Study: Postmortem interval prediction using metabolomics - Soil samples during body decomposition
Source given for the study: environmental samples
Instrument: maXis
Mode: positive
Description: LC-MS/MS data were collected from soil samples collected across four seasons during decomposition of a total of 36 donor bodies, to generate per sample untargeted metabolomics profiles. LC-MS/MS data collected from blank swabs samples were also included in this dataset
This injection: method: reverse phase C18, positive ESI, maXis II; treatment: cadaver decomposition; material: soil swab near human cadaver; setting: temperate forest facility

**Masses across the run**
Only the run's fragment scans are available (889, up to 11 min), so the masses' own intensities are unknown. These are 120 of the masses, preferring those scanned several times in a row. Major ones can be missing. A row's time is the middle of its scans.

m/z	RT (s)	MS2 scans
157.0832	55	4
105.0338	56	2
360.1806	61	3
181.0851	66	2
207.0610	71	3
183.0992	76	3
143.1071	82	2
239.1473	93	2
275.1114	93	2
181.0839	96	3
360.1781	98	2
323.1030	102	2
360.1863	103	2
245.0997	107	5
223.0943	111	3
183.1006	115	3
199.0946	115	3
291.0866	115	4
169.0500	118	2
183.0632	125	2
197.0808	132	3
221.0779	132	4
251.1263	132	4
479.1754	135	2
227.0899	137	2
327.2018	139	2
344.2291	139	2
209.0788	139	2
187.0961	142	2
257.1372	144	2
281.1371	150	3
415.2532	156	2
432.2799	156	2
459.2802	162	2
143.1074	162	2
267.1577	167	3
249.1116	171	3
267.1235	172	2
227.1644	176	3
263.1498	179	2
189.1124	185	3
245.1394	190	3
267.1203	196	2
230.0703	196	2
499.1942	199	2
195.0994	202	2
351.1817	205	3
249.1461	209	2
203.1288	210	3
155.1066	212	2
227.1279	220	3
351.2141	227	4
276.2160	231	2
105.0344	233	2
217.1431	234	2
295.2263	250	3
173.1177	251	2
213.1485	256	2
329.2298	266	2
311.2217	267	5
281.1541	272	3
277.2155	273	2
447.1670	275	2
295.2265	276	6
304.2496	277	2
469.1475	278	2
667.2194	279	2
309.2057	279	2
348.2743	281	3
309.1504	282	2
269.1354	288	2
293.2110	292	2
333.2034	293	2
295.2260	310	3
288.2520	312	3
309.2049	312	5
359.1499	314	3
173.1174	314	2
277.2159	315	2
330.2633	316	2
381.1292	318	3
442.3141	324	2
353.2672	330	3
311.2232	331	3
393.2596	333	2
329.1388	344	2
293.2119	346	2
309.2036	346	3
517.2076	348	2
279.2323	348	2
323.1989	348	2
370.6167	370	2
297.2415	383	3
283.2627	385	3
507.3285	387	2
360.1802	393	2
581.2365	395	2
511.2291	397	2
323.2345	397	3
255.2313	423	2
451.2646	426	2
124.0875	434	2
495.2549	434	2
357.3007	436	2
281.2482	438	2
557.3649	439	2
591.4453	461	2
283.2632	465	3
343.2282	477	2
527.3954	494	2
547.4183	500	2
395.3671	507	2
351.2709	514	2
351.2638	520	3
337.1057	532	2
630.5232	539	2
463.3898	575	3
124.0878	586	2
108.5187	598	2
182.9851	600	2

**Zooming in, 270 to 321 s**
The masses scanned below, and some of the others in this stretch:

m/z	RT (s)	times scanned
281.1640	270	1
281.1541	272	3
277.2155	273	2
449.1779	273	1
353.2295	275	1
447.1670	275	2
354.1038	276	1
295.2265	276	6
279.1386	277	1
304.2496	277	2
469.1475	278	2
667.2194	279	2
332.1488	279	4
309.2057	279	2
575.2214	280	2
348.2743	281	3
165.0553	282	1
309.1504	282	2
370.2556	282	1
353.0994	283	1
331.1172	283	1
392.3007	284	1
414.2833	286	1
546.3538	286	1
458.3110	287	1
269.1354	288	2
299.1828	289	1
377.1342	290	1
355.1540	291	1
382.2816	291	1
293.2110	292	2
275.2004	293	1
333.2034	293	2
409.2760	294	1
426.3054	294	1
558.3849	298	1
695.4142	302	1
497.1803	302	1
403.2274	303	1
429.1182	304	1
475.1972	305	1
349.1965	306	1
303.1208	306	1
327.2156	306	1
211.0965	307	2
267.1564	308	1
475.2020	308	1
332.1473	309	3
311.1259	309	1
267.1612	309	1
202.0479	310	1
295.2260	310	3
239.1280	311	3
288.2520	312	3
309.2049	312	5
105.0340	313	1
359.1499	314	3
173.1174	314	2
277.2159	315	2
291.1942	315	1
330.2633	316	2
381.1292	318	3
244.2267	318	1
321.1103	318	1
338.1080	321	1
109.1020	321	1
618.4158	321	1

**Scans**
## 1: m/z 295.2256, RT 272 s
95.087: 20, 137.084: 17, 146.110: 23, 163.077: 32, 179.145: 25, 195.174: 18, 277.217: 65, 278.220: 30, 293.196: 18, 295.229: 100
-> The ion is C18H31O3+.

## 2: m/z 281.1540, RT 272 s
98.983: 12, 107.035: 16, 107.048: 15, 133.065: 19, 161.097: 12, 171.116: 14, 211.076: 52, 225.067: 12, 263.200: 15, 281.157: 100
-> Best ion formula, uncertain: C19H21O2+.

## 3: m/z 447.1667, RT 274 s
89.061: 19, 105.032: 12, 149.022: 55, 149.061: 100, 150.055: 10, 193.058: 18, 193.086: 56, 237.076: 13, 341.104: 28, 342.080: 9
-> C23H27O9+; most likely C23H26O9 as [M+H]+. No structure assigned. Likely class: Benzene and substituted derivatives.
Possible structures for C23H26O9 [M+H]+ (probability): O=C(OCCOCCOC(=O)c1ccccc1C(=O)OCCOCCO)c1ccccc1 (in silico): 0.22 | other: 0.78
Fragment ions: 341.104 C19H17O6+ | 237.076 C12H13O5+ | 193.086 C11H13O3+ | 149.061 C9H9O2+ | 149.022 C8H5O3+ | 105.032 C7H5O+ | 89.061 C4H9O2+

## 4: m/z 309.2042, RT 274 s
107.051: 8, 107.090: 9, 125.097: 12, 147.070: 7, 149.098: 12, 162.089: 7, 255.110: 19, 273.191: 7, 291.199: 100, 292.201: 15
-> Best ion formula, uncertain: C18H29O4+. This scan alone may not settle the call.
Possible structures for C18H28O4 [M+H]+ (probability): 5-O-Methylembelin, CCCCCCCCCCCC1=C(O)C(=O)C=C(OC)C1=O: 0.17 | C=CCC1OC2OC3(C)CCC4C(C)CCC(C1C)C24OO3: 0.03 | other: 0.80
Fragment ions: 291.199 C18H27O3+ loss of H2O | 149.098 C10H13O+ | 125.097 C8H13O+ | 107.051 C7H7O+

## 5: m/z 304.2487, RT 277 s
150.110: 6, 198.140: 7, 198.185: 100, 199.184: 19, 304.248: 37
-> Candidate ion formulas, none certain: C16H34NO4+ 0.43.

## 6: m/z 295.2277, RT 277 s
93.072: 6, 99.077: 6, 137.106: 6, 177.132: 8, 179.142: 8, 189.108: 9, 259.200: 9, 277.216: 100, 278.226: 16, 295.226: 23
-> The ion is C18H31O3+. Possibly formed in the source.
Fragment ions: 295.226 precursor | 277.216 C18H29O2+ loss of H2O | 179.142 C12H19O+ | 93.072 C7H9+

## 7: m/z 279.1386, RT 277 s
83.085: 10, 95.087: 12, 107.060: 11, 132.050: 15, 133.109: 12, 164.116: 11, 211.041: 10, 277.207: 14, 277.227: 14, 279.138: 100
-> Small ions: 95.087 C7H11+, 83.085 C6H11+.

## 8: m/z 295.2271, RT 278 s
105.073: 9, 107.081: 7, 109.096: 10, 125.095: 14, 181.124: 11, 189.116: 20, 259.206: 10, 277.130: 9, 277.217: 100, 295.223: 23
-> The ion is C18H31O3+. Possibly formed in the source.
Fragment ions: 295.223 precursor | 277.217 C18H29O2+ loss of H2O | 259.206 C18H27O+ loss of 2 H2O | 181.124 C11H17O2+ | 125.095 C8H13O+

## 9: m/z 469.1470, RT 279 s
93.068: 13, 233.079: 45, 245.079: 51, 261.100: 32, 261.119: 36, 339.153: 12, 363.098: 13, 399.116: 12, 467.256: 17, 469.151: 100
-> Comes out with scan 3, and together they fit one molecule, C23H26O9, as [M+H]+ there and [M+Na]+ here. The ion is then C23H26NaO9+.

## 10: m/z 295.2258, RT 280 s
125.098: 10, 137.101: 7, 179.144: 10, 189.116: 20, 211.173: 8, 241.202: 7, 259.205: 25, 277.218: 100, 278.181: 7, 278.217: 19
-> The ion is C18H31O3+. Possibly formed in the source.
Fragment ions: 277.218 C18H29O2+ loss of H2O | 259.205 C18H27O+ loss of 2 H2O | 179.144 C12H19O+ | 125.098 C8H13O+

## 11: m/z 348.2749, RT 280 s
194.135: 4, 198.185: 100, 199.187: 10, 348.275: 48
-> C18H38NO5+; most likely C18H37NO5 as [M+H]+. No structure assigned.
Possible structures for C18H37NO5 [M+H]+ (probability): CCCCCCCCCC(=O)NCCOCCOCCOCCO (in silico): 0.23 | other: 0.77
Fragment ions: 348.275 precursor | 198.185 C12H24NO+

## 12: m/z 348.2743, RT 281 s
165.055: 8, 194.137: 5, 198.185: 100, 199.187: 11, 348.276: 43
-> C18H38NO5+; most likely C18H37NO5 as [M+H]+. No structure assigned.
Possible structures for C18H37NO5 [M+H]+ (probability): CCCCCCCCCC(=O)NCCOCCOCCOCCO (in silico): 0.23 | other: 0.77
Fragment ions: 348.276 precursor | 198.185 C12H24NO+ | 194.137 C8H20NO4+

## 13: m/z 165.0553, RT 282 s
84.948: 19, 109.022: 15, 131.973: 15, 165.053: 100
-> Best ion formula, uncertain: C9H9O3+. This scan alone may not settle the call.

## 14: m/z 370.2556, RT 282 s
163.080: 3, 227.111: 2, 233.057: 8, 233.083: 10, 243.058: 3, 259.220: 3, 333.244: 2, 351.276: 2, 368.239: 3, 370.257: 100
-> Elutes with scan 11, and together they fit one molecule, C18H37NO5, as [M+H]+ there and [M+Na]+ here. That would make the ion C18H37NNaO5+.

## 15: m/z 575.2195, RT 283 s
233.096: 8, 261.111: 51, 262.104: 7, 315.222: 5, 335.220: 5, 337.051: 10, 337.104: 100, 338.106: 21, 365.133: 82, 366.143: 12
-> C31H36NaO9+; most likely C31H36O9 as [M+Na]+. No structure assigned.
Fragment ions: 365.133 C20H22NaO5+

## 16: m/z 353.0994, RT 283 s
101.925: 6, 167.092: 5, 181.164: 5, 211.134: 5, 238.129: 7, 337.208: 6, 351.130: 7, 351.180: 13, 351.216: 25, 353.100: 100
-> Best ion formula, uncertain: C18H18NaO6+. Another ion of the same compound would help confirm this.

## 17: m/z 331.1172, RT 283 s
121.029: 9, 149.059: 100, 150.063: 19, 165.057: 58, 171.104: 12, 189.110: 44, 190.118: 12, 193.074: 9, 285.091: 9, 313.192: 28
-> Best ion formula, uncertain: C18H19O6+. This scan alone may not settle the call. Much of the strong signal is not assigned to this ion.

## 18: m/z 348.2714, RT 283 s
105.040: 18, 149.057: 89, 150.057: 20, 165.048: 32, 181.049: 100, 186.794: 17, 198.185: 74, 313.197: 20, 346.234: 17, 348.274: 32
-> The ion is C18H38NO5+. This scan alone may not settle the call.

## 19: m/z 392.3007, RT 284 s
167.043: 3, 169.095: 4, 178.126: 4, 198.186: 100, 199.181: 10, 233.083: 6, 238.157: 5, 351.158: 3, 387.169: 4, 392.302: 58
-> C20H42NO6+; most likely C20H41NO6 as [M+H]+. No structure assigned. This scan alone may not settle the call.
Possible structures for C20H41NO6 [M+H]+ (probability): CCCCCCCCCC(=O)NCCOCCOCCOCCOCCO (in silico): 0.16 | other: 0.84
Fragment ions: 392.302 precursor | 198.186 C12H24NO+

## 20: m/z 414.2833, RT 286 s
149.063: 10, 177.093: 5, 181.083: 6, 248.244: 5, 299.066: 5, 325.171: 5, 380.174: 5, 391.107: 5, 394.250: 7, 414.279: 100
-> Comes out with scan 19, and together they fit one molecule, C20H41NO6, as [M+H]+ there and [M+Na]+ here. So this ion is probably C20H41NNaO6+.

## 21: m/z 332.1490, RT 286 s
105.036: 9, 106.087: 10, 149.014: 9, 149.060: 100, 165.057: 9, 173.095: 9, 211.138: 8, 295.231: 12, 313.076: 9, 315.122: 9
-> Best ion formula, uncertain: C18H22NO5+.
Possible structures for C18H18O5 [M+NH4]+ (probability): Diethylene glycol dibenzoate, O=C(OCCOCCOC(=O)c1ccccc1)c1ccccc1: 0.13 | other: 0.87
Fragment ions: 315.122 C18H19O5+ loss of NH3 | 173.095 C12H13O+ | 149.060 C9H9O2+ | 106.087 C4H12NO2+

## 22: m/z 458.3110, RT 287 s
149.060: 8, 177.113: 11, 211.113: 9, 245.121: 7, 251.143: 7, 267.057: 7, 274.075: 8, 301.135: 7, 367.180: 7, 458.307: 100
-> Best ion formula, uncertain: C22H45NNaO7+. Another ion of the same compound would help confirm this.

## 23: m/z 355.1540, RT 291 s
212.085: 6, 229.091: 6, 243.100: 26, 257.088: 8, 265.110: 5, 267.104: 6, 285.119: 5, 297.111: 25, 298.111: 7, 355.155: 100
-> Best ion formula, uncertain: C21H23O5+.
Fragment ions: 355.155 precursor | 297.111 C18H17O4+ loss of C3H6O | 267.104 C17H15O3+ loss of C4H8O2 | 265.110 C14H17O5+ loss of C7H6 | 243.100 C15H15O3+

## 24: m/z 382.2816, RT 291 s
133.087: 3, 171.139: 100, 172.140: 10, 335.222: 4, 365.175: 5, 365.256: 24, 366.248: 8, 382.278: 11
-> C18H40NO7+; most likely C18H36O7 as [M+NH4]+. No structure assigned.
Possible structures for C18H36O7 [M+NH4]+ (probability): CCCCCCCC(=O)OCCOCCOCCOCCOCCO: 0.46 | other: 0.54
Fragment ions: 382.278 precursor | 366.248 C17H36NO7+ loss of CH4 | 365.256 C18H37O7+ loss of NH3 | 171.139 C10H19O2+

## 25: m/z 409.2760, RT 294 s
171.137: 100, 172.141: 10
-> C20H41O8+; most likely C20H40O8 as [M+H]+. No structure assigned.
Possible structures for C20H40O8 [M+H]+ (probability): CCCCCCCC(=O)OCCOCCOCCOCCOCCOCCO: 0.46 | other: 0.54
Fragment ions: 171.137 C10H19O2+

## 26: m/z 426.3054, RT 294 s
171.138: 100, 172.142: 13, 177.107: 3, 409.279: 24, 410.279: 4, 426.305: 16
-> Elutes with scan 25, and together they fit one molecule, C20H40O8, as [M+H]+ there and [M+NH4]+ here. The ion is then C20H44NO8+.
Possible structures for C20H40O8 [M+NH4]+ (probability): CCCCCCCC(=O)OCCOCCOCCOCCOCCOCCO: 0.32 | CCCCC(CC)C(=O)OCCOCCOCCOCCOCCOCCO: 0.26 | other: 0.42
Fragment ions: 426.305 precursor | 410.279 C19H40NO8+ loss of CH4 | 409.279 C20H41O8+ loss of NH3 | 171.138 C10H19O2+

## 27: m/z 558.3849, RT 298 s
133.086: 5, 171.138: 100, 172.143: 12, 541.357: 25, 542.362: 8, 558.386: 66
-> [M+NH4]+ of C26H52O11, probably CCCCCCCC(=O)OCCOCCOCCOCCOCCOCCOCCOCCOCCO. Likely class: Fatty Acyls.
Possible structures for C26H52O11 [M+NH4]+ (probability): CCCCCCCC(=O)OCCOCCOCCOCCOCCOCCOCCOCCOCCO: 0.73 | CCCCC(CC)C(=O)OCCOCCOCCOCCOCCOCCOCCOCCOCCO: 0.05 | other: 0.22
Fragment ions: 558.386 precursor | 541.357 C26H53O11+ loss of NH3 | 171.138 C10H19O2+ | 133.086 C6H13O3+

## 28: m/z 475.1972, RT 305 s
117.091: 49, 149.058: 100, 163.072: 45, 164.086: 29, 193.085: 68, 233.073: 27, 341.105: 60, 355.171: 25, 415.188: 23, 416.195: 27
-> No confident match or formula.

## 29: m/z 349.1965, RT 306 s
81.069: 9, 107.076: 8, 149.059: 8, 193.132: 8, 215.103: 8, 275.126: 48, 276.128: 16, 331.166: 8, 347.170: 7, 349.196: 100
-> The ion is C18H30NaO5+. Another ion of the same compound would help confirm this.

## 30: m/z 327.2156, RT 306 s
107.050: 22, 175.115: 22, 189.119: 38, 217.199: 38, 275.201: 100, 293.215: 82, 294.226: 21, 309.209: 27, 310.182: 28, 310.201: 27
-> Best ion formula, uncertain: C18H31O5+. This scan alone may not settle the call. Much of the strong signal is not assigned to this ion.

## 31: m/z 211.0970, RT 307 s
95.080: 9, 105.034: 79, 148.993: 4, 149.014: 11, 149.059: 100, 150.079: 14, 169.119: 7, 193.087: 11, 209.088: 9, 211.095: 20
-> Best ion formula, uncertain: C11H15O4+.
Possible structures for C11H14O4 [M+H]+ (probability): 2-(2-Hydroxyethoxy)ethyl benzoate, O=C(OCCOCCO)c1ccccc1: 0.43 | other: 0.57
Fragment ions: 193.087 C11H13O3+ loss of H2O | 149.059 C9H9O2+ loss of C2H6O2 | 105.034 C7H5O+

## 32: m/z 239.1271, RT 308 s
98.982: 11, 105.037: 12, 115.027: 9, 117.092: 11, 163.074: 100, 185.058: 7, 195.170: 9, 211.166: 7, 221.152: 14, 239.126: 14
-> C13H19O4+; most likely C13H18O4 as [M+H]+. No structure assigned. This scan alone may not settle the call.
Possible structures for C13H18O4 [M+H]+ (probability): 1-(2-hydroxypropoxy)propan-2-yl benzoate, CC(O)COCC(C)OC(=O)c1ccccc1: 0.29 | 1-(1-hydroxypropan-2-yloxy)propan-2-yl benzoate, CC(CO)OCC(C)OC(=O)c1ccccc1: 0.06 | other: 0.65
Fragment ions: 239.126 precursor | 163.074 C10H11O2+ loss of C3H8O2 | 117.092 C6H13O2+

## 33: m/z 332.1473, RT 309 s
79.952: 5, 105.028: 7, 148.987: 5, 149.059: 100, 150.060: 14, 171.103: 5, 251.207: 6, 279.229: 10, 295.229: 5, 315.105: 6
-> Best ion formula, uncertain: C18H22NO5+.
Fragment ions: 149.059 C9H9O2+

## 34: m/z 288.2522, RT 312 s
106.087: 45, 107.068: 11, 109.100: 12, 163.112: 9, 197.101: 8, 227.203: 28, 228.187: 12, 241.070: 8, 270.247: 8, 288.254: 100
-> [M+H]+ of C16H33NO3: Lauryl diethanolamide, CCCCCCCCCCCC(=O)N(CCO)CCO, or an isomer much like it. Likely class: Fatty Acyls.
Possible structures for C16H33NO3 [M+H]+ (probability): Lauryl diethanolamide, CCCCCCCCCCCC(=O)N(CCO)CCO: 0.44 | other: 0.56
Fragment ions: 288.254 precursor | 227.203 C14H27O2+ loss of C2H7NO | 109.100 C8H13+ | 106.087 C4H12NO2+

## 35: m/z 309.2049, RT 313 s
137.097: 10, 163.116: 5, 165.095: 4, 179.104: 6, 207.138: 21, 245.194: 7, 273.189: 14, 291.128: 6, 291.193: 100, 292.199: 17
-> C18H29O4+; most likely C18H28O4 as [M+H]+. No structure assigned.
Fragment ions: 291.193 C18H27O3+ loss of H2O | 207.138 C13H19O2+ | 137.097 C9H13O+

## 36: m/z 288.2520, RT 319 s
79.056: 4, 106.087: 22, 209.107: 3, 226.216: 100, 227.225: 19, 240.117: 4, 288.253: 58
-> [M+H]+ of C16H33NO3; a weak lead is N-[2-(2-hydroxyethoxy)ethyl]dodecanamide, CCCCCCCCCCCC(=O)NCCOCCO or something close to it.
Fragment ions: 288.253 precursor | 226.216 C14H28NO+ loss of C2H6O2 | 106.087 C4H12NO2+

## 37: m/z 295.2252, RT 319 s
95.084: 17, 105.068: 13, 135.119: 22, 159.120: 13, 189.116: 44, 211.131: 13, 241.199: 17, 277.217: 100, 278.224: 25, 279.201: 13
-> Precursor loses H2O to 277.217.

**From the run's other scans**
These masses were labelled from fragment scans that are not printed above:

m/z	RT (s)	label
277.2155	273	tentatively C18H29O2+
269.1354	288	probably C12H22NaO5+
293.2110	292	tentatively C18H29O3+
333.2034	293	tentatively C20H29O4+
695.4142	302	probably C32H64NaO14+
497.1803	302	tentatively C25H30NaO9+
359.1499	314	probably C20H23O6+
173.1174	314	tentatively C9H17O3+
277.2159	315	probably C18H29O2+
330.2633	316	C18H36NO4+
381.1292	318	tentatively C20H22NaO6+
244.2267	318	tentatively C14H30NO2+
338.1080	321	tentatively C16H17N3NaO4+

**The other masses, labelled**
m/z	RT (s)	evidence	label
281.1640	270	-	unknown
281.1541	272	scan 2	tentatively C19H21O2+
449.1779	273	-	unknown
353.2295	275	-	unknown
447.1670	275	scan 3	probably C23H26O9 [M+H]+
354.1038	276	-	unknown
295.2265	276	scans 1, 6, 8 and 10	probably C18H31O3+
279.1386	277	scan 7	unknown
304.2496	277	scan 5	unknown
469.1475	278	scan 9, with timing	probably [M+Na]+ of the molecule that gives 447.1670 (C23H26O9)
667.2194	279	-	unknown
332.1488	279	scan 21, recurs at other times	tentatively C18H22NO5+ (perhaps background, or a peak's tail)
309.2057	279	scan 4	tentatively C18H29O4+
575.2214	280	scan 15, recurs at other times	probably C31H36O9 [M+Na]+ (perhaps background, or a peak's tail)
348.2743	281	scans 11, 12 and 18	probably C18H37NO5 [M+H]+
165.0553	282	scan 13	tentatively C9H9O3+
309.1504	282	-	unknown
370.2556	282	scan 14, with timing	probably [M+Na]+ of the molecule that gives 348.2743 (C18H37NO5)
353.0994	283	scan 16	tentatively C18H18NaO6+
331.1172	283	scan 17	tentatively C18H19O6+ (the spectrum may be mixed)
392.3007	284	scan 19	probably C20H41NO6 [M+H]+
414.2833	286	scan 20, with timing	probably [M+Na]+ of the molecule that gives 392.3007 (C20H41NO6)
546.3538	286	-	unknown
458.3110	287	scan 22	tentatively C22H45NNaO7+
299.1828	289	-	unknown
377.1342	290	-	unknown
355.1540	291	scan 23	tentatively C21H23O5+
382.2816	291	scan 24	probably C18H36O7 [M+NH4]+
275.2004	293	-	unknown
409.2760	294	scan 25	probably C20H40O8 [M+H]+
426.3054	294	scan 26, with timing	probably [M+NH4]+ of the molecule that gives 409.2760 (C20H40O8)
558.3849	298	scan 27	likely CCCCCCCC(=O)OCCOCCOCCOCCOCCOCCOCCOCCOCCO, C26H52O11 [M+NH4]+, usually a lab contaminant
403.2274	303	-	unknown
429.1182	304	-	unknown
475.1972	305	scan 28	unknown
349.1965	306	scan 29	probably C18H30NaO5+
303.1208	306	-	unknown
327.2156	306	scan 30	tentatively C18H31O5+ (the spectrum may be mixed)
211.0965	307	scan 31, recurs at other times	tentatively C11H15O4+ (perhaps background, or a peak's tail)
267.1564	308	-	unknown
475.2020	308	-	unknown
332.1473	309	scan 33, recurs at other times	tentatively C18H22NO5+ (perhaps background, or a peak's tail)
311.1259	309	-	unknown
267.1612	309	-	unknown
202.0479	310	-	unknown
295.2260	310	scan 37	unknown
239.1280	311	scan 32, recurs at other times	probably C13H18O4 [M+H]+ (perhaps background, or a peak's tail)
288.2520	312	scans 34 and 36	Lauryl diethanolamide or an isomer, C16H33NO3 [M+H]+, usually a lab contaminant
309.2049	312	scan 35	probably C18H28O4 [M+H]+
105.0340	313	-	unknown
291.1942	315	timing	probably [M+H-H2O]+ of the molecule that gives 309.2049 (C18H28O4)
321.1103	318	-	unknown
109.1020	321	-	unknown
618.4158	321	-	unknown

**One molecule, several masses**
- At 275 s, 2 masses probably come from one molecule, C23H26O9: 447.1670 [M+H]+ and 469.1475 [M+Na]+.
- At 281 s, 2 masses probably come from one molecule, C18H37NO5: 348.2743 [M+H]+ and 370.2556 [M+Na]+.
- At 284 s, 2 masses probably come from one molecule, C20H41NO6: 392.3007 [M+H]+ and 414.2833 [M+Na]+.
- At 294 s, 2 masses probably come from one molecule, C20H40O8: 409.2760 [M+H]+ and 426.3054 [M+NH4]+.
- At 312 s, 2 masses probably come from one molecule, C18H28O4: 309.2049 [M+H]+ and 291.1942 [M+H-H2O]+.